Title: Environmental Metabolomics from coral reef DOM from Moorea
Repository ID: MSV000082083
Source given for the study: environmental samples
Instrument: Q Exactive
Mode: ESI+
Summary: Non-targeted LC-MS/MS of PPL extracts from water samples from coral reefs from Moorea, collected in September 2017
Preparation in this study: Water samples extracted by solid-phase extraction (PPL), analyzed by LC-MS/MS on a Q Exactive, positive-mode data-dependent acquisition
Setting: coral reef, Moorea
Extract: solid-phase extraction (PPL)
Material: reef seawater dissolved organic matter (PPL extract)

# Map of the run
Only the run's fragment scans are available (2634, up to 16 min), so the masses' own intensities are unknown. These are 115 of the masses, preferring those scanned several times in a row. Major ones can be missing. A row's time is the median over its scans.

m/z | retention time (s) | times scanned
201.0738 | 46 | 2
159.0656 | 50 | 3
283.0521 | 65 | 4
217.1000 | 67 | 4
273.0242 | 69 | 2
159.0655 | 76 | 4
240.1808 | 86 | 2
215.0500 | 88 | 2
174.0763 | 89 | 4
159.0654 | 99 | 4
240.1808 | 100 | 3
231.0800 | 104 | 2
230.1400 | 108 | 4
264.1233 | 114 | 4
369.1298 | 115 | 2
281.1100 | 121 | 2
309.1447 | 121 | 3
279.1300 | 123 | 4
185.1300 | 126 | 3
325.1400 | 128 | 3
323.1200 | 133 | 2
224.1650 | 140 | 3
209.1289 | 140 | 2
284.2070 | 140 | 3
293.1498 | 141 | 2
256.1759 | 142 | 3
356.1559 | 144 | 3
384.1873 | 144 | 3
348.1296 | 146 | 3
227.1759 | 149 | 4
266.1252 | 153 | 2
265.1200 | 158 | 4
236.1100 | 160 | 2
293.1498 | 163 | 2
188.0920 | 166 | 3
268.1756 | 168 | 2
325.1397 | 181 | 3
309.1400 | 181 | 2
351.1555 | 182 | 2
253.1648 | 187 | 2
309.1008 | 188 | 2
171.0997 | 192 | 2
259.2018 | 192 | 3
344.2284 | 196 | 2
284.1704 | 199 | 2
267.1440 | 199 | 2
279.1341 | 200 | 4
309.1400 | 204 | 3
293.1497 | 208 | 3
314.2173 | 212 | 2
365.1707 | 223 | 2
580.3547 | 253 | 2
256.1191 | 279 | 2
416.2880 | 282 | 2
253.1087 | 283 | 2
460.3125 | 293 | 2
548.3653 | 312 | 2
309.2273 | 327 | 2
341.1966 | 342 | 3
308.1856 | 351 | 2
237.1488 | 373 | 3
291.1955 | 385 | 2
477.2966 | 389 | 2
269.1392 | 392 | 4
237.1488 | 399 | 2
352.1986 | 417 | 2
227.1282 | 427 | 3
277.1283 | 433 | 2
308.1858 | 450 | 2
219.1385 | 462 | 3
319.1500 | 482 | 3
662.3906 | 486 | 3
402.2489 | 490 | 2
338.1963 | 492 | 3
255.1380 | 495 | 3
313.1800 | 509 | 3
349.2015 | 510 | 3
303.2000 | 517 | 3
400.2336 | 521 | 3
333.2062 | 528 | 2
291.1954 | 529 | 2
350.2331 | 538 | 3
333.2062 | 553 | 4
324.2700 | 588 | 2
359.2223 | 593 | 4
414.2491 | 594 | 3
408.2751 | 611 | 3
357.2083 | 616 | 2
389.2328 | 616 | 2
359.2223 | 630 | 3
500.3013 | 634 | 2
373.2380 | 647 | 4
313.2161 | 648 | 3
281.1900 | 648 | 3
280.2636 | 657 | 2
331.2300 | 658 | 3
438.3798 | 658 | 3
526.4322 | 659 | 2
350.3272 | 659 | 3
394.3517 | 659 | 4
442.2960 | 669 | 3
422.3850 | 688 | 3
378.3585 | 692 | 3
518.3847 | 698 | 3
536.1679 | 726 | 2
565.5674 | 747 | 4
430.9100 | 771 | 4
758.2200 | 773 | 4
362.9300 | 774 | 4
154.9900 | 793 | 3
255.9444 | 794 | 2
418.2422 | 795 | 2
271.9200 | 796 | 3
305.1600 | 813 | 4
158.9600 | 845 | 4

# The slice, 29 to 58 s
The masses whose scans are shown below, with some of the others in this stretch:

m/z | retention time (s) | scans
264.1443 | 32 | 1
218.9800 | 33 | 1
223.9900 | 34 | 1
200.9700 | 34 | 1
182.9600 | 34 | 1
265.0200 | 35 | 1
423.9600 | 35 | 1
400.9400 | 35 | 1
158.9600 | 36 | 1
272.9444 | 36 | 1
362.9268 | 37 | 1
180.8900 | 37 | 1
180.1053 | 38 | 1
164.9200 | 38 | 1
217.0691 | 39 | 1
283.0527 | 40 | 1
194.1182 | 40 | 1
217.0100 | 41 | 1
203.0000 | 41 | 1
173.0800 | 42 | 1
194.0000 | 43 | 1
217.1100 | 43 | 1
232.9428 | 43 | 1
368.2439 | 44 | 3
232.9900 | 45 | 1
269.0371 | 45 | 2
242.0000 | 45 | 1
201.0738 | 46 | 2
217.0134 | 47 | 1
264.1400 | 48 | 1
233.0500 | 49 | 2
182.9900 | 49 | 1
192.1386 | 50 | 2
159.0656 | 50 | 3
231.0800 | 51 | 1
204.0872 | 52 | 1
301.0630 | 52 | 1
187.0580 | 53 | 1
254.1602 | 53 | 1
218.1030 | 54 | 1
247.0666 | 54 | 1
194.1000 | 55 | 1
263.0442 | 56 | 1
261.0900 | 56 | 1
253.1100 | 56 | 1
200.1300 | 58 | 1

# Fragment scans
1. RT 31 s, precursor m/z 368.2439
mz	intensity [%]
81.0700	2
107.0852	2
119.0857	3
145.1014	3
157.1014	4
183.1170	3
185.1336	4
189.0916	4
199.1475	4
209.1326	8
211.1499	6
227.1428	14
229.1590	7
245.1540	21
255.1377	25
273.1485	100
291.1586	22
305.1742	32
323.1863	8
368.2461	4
Likely formula C20H30O5 ([M+NH4]+, ion C20H34NO5+).
Annotated peaks: 368.2461: C20H34NO5+ precursor; 323.1863: C18H27O5+ (loss of C2H7N); 305.1742: C18H25O4+; 291.1586: C17H23O4+; 273.1485: C17H21O3+; 255.1377: C17H19O2+; 185.1336: C14H17+

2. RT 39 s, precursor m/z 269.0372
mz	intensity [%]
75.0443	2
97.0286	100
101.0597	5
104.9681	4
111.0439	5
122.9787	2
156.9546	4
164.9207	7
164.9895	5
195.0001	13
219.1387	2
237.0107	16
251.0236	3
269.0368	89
Precursor loses CH4O to 237.0107. Tentative formulas, best first: C16H10ClO2+ 0.15. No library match.

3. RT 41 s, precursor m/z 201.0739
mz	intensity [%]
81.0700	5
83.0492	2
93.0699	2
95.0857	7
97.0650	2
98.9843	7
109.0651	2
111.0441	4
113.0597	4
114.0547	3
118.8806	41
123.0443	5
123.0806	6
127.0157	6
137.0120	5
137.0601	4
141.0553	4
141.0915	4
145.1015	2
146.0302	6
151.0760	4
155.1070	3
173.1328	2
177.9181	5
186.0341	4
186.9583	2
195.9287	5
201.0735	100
Tentative composition C7H14NaO5+. This scan alone may not settle the call.

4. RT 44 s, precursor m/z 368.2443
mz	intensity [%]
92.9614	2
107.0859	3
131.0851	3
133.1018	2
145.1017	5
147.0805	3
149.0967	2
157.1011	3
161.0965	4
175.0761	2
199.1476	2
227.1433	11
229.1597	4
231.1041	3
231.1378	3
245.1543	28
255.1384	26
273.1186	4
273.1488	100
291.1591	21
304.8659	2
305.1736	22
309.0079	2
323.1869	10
Likely formula C20H30O5 ([M+NH4]+, ion C20H34NO5+).
Annotated peaks: 323.1869: C18H27O5+ (loss of C2H7N); 291.1591: C17H23O4+; 273.1488: C17H21O3+; 255.1384: C17H19O2+; 161.0965: C11H13O+

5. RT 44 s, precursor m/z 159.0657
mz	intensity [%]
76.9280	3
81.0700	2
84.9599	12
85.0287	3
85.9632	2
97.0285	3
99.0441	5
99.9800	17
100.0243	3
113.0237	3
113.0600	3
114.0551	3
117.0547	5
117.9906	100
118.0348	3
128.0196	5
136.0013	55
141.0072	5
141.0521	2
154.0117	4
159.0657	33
Composition C7H11O4+; not identified further. This scan alone may not settle the call. Some main peaks are unassigned, so the spectrum may be mixed.

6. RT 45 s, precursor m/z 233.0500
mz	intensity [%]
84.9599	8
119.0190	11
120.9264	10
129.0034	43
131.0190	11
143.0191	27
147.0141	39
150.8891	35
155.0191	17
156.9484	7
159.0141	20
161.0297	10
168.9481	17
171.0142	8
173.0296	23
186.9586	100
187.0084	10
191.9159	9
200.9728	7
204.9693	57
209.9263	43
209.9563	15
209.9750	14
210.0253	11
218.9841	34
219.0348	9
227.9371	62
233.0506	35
Precursor loses C2H4O2 to 173.0296. No confident formula. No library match.

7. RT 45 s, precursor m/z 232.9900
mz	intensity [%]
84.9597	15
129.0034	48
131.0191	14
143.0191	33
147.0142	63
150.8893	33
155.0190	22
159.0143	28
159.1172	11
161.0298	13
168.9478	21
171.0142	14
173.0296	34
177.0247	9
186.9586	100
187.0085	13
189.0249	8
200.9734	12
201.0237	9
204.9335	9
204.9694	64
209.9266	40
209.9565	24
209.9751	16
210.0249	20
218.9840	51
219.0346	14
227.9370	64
Reads as inorganic or metal-containing ion. This scan alone may not settle the call.

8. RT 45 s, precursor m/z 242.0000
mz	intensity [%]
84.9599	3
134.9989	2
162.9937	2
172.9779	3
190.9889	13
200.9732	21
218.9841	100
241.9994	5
Reads as inorganic or metal-containing ion.

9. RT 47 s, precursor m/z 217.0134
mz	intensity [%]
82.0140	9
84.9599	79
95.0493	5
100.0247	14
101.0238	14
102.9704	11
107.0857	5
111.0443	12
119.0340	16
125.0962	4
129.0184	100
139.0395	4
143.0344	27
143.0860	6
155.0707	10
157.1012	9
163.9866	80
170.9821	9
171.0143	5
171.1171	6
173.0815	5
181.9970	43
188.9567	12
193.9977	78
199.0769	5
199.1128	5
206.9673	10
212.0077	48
By mass alone: 143.0344 C6H7O4+. No confident formula. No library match.

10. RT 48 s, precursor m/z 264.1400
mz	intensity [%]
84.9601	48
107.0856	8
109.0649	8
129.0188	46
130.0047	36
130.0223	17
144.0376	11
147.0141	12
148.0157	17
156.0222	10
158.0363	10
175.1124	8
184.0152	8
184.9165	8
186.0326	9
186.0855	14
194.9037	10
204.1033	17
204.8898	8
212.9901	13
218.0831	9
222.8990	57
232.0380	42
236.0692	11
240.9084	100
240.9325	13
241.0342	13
By mass alone: 109.0649 C7H9O+, 107.0856 C8H11+. No confident formula. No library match.

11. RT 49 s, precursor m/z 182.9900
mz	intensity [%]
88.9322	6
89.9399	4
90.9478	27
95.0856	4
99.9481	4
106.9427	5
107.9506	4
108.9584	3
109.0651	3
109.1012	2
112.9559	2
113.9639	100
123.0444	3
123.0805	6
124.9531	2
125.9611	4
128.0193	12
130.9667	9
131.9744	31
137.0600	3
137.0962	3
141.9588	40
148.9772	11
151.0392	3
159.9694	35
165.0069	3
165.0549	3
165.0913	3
Reads as inorganic or metal-containing ion.

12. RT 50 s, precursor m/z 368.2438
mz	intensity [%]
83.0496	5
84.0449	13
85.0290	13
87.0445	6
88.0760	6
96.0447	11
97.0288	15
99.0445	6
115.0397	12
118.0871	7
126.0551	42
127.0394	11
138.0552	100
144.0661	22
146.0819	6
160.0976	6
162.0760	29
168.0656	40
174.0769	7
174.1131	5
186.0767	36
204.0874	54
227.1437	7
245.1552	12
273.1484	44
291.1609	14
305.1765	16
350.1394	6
Tentative composition C20H34NO5+.
Annotated peaks: 273.1484: C17H21O3+; 204.0874: C8H14NO5+; 186.0767: C8H12NO4+; 174.1131: C8H16NO3+; 174.0769: C7H12NO4+; 168.0656: C8H10NO3+; 162.0760: C6H12NO4+; 160.0976: C7H14NO3+; 146.0819: C6H12NO3+; 144.0661: C6H10NO3+; 138.0552: C7H8NO2+; 127.0394: C6H7O3+; 126.0551: C6H8NO2+; 118.0871: C5H12NO2+; 115.0397: C5H7O3+; 99.0445: C5H7O2+; 97.0288: C5H5O2+; 96.0447: C5H6NO+; 88.0760: C4H10NO+; 87.0445: C4H7O2+; 85.0290: C4H5O2+; 84.0449: C4H6NO+; 83.0496: C5H7O+

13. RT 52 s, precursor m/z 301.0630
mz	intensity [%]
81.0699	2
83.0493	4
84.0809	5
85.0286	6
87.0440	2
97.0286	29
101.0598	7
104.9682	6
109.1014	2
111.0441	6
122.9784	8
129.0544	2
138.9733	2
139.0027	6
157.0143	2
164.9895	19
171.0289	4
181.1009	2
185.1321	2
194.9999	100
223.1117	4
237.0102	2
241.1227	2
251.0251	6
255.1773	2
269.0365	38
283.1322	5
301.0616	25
Precursor loses CH4O to 269.0365. By mass alone: 111.0441 C6H7O2+, 101.0598 C5H9O2+, 97.0286 C5H5O2+, 85.0286 C4H5O2+, 84.0809 C5H10N+. Tentative formulas, best first: C16H14O4P+ 0.39. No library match.

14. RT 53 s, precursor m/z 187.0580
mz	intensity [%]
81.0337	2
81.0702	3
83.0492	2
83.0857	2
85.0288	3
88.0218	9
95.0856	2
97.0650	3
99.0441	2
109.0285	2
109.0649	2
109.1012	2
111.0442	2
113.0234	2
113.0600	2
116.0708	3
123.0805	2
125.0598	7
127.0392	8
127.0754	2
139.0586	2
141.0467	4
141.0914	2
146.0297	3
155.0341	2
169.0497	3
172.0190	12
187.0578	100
Tentative composition C6H12NaO5+. This scan alone may not settle the call.

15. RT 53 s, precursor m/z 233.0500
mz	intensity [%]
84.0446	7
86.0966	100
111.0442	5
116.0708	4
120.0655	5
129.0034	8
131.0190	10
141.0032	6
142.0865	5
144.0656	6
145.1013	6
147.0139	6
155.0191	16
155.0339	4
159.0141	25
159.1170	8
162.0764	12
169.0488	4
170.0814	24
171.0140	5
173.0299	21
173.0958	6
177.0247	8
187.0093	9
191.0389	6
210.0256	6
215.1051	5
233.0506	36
Precursor loses C2H4O2 to 173.0299. By mass alone: 162.0764 C6H12NO4+. No confident formula. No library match.

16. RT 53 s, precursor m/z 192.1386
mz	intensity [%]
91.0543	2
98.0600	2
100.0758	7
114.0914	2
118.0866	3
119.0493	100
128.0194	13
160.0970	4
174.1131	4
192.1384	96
Composition C12H18NO+; not identified further. This scan alone may not settle the call.
Annotated peaks: 192.1384: C12H18NO+ precursor; 119.0493: C8H7O+ (loss of C4H11N); 100.0758: C5H10NO+ (loss of C7H8)

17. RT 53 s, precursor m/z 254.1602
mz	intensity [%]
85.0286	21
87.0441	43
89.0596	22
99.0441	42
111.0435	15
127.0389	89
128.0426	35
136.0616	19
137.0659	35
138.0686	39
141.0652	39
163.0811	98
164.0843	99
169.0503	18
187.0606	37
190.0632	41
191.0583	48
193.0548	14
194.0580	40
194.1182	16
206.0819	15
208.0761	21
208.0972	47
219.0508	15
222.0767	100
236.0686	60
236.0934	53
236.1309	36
By mass alone: 136.0616 C5H6N5+, 89.0596 C4H9O2+. Possible markers: 136.0616 (protonated adenine), 89.0596 (polyethylene glycol unit). No confident formula. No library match.

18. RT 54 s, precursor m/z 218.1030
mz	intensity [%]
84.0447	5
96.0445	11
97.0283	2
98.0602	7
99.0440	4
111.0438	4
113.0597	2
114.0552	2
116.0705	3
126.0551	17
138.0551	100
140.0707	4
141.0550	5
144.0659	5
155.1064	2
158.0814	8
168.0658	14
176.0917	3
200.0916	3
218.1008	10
[M+H-H2O]+ of C9H17NO6; a weak lead is COC1C(CO)OC(O)C(NC(C)=O)C1O or something close to it.
Chance of each structure for C9H17NO6 [M+H-H2O]+: COC1C(CO)OC(O)C(NC(C)=O)C1O, p=0.16; COC1C(O)C(CO)OC(O)C1NC(C)=O, p=0.16; COCC1OC(O)C(NC(C)=O)C(O)C1O, p=0.09; Methyl 2-acetamido-2-deoxy-glucopyranoside, COC1OC(CO)C(O)C(O)C1NC(C)=O, p=0.07; other, p=0.52
Annotated peaks: 218.1008: C9H16NO5+ precursor; 168.0658: C8H10NO3+; 158.0814: C7H12NO3+ (loss of C2H4O2); 144.0659: C6H10NO3+ (loss of C3H6O2); 141.0550: C7H9O3+ (loss of C2H7NO2); 140.0707: C7H10NO2+ (loss of C2H6O3); 138.0551: C7H8NO2+; 126.0551: C6H8NO2+ (loss of C3H8O3); 98.0602: C5H8NO+; 96.0445: C5H6NO+; 84.0447: C4H6NO+

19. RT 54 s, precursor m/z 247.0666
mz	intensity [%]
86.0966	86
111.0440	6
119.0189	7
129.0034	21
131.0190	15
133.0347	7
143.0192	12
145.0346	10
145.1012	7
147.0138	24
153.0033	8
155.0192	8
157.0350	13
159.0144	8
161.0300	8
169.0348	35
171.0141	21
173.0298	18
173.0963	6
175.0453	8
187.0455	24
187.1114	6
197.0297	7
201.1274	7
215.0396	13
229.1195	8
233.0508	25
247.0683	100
Precursor loses CH4O to 215.0396, C2H4O2 to 187.0455. No confident formula. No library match.

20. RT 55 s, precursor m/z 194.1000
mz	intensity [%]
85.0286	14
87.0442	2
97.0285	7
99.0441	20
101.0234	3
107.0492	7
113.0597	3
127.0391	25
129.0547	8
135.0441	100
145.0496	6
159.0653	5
Tentative composition C7H16NO5+.

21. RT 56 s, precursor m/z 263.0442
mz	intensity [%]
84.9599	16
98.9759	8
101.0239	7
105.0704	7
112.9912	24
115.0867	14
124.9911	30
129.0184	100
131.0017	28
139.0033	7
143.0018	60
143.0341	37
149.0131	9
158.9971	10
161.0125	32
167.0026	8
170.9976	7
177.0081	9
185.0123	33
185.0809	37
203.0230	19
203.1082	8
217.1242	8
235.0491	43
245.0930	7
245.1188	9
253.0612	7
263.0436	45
Probably not a sample metabolite as such: calcium adduct ion, CaC8H15O7+. This scan alone may not settle the call.

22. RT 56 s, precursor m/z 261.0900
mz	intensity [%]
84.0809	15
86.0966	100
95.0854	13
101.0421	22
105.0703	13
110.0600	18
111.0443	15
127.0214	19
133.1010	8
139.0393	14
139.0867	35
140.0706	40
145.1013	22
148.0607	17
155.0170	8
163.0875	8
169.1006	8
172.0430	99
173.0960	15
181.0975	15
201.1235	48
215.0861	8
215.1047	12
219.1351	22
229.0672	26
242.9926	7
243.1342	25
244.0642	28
Precursor loses NH3 to 244.0642. Tentative formulas, best first: C10H17N2O4S+ 0.86. Top candidate: [M+H]+ of C10H16N2O4S. Under C10H17N2O4S+: fragment formulas: 244.0642 C10H14NO4S+, 215.0861 C9H15N2O2S+, 201.1235 C9H17N2O3+, 181.0975 C9H13N2O2+, 172.0430 C7H10NO2S+, 163.0875 C9H11N2O+, 155.0170 C7H7O2S+, 148.0607 C5H10NO4+, 140.0706 C7H10NO2+, 139.0867 C7H11N2O+, 139.0393 C7H7O3+, 133.1010 C10H13+, 127.0214 C6H7OS+, 111.0443 C6H7O2+, 110.0600 C6H8NO+, 105.0703 C8H9+, 101.0421 C5H9S+, 95.0854 C7H11+, 86.0966 C5H12N+, 84.0809 C5H10N+. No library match.

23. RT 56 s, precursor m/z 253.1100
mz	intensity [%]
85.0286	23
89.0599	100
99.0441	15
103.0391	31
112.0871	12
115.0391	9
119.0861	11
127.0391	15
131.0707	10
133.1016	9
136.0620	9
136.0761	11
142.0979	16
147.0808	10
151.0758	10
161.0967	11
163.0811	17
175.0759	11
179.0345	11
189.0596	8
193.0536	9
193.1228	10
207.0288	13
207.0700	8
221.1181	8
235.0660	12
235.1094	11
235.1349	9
By mass alone: 136.0761 C8H10NO+, 133.1016 C10H13+, 131.0707 C6H11O3+, 119.0861 C9H11+, 112.0871 C5H10N3+, 103.0391 C4H7O3+, 89.0599 C4H9O2+. Possible markers: 89.0599 (polyethylene glycol unit). No confident formula. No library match.

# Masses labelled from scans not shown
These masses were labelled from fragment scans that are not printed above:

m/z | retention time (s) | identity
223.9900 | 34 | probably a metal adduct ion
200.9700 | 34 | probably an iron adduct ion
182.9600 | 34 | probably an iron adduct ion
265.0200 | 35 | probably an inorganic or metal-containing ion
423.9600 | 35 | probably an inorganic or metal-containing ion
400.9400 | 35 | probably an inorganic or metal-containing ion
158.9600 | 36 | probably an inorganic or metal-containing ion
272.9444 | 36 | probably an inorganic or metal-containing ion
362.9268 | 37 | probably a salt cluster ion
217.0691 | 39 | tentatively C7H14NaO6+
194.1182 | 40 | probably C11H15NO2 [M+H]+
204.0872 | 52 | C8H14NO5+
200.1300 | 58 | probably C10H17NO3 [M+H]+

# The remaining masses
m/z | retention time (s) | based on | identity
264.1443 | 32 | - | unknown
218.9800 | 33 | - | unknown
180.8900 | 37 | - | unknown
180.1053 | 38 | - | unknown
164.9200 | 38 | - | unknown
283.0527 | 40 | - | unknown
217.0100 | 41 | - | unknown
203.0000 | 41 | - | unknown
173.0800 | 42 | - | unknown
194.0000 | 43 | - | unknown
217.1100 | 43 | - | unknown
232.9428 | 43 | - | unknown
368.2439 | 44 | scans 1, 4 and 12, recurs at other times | probably C20H30O5 [M+NH4]+ (perhaps background, or a peak's tail)
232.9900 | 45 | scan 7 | probably an inorganic or metal-containing ion
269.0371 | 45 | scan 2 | unknown
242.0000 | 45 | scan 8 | probably an inorganic or metal-containing ion
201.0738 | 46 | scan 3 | tentatively C7H14NaO5+
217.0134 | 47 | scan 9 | unknown
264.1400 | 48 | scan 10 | unknown
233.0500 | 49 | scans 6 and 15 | unknown
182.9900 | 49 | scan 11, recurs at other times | probably an inorganic or metal-containing ion (perhaps background, or a peak's tail)
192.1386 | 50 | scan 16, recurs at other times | probably C12H18NO+ (perhaps background, or a peak's tail)
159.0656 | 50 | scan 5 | probably C7H11O4+ (the spectrum may be mixed)
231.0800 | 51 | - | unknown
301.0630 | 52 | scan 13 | unknown
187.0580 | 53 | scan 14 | tentatively C6H12NaO5+
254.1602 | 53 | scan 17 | unknown
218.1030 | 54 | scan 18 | tentatively COC1C(CO)OC(O)C(NC(C)=O)C1O or an isomer, C9H17NO6 [M+H-H2O]+
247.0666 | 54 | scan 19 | unknown
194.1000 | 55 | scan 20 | tentatively C7H16NO5+
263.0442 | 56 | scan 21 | probably a calcium adduct ion
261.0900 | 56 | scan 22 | unknown
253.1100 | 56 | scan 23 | unknown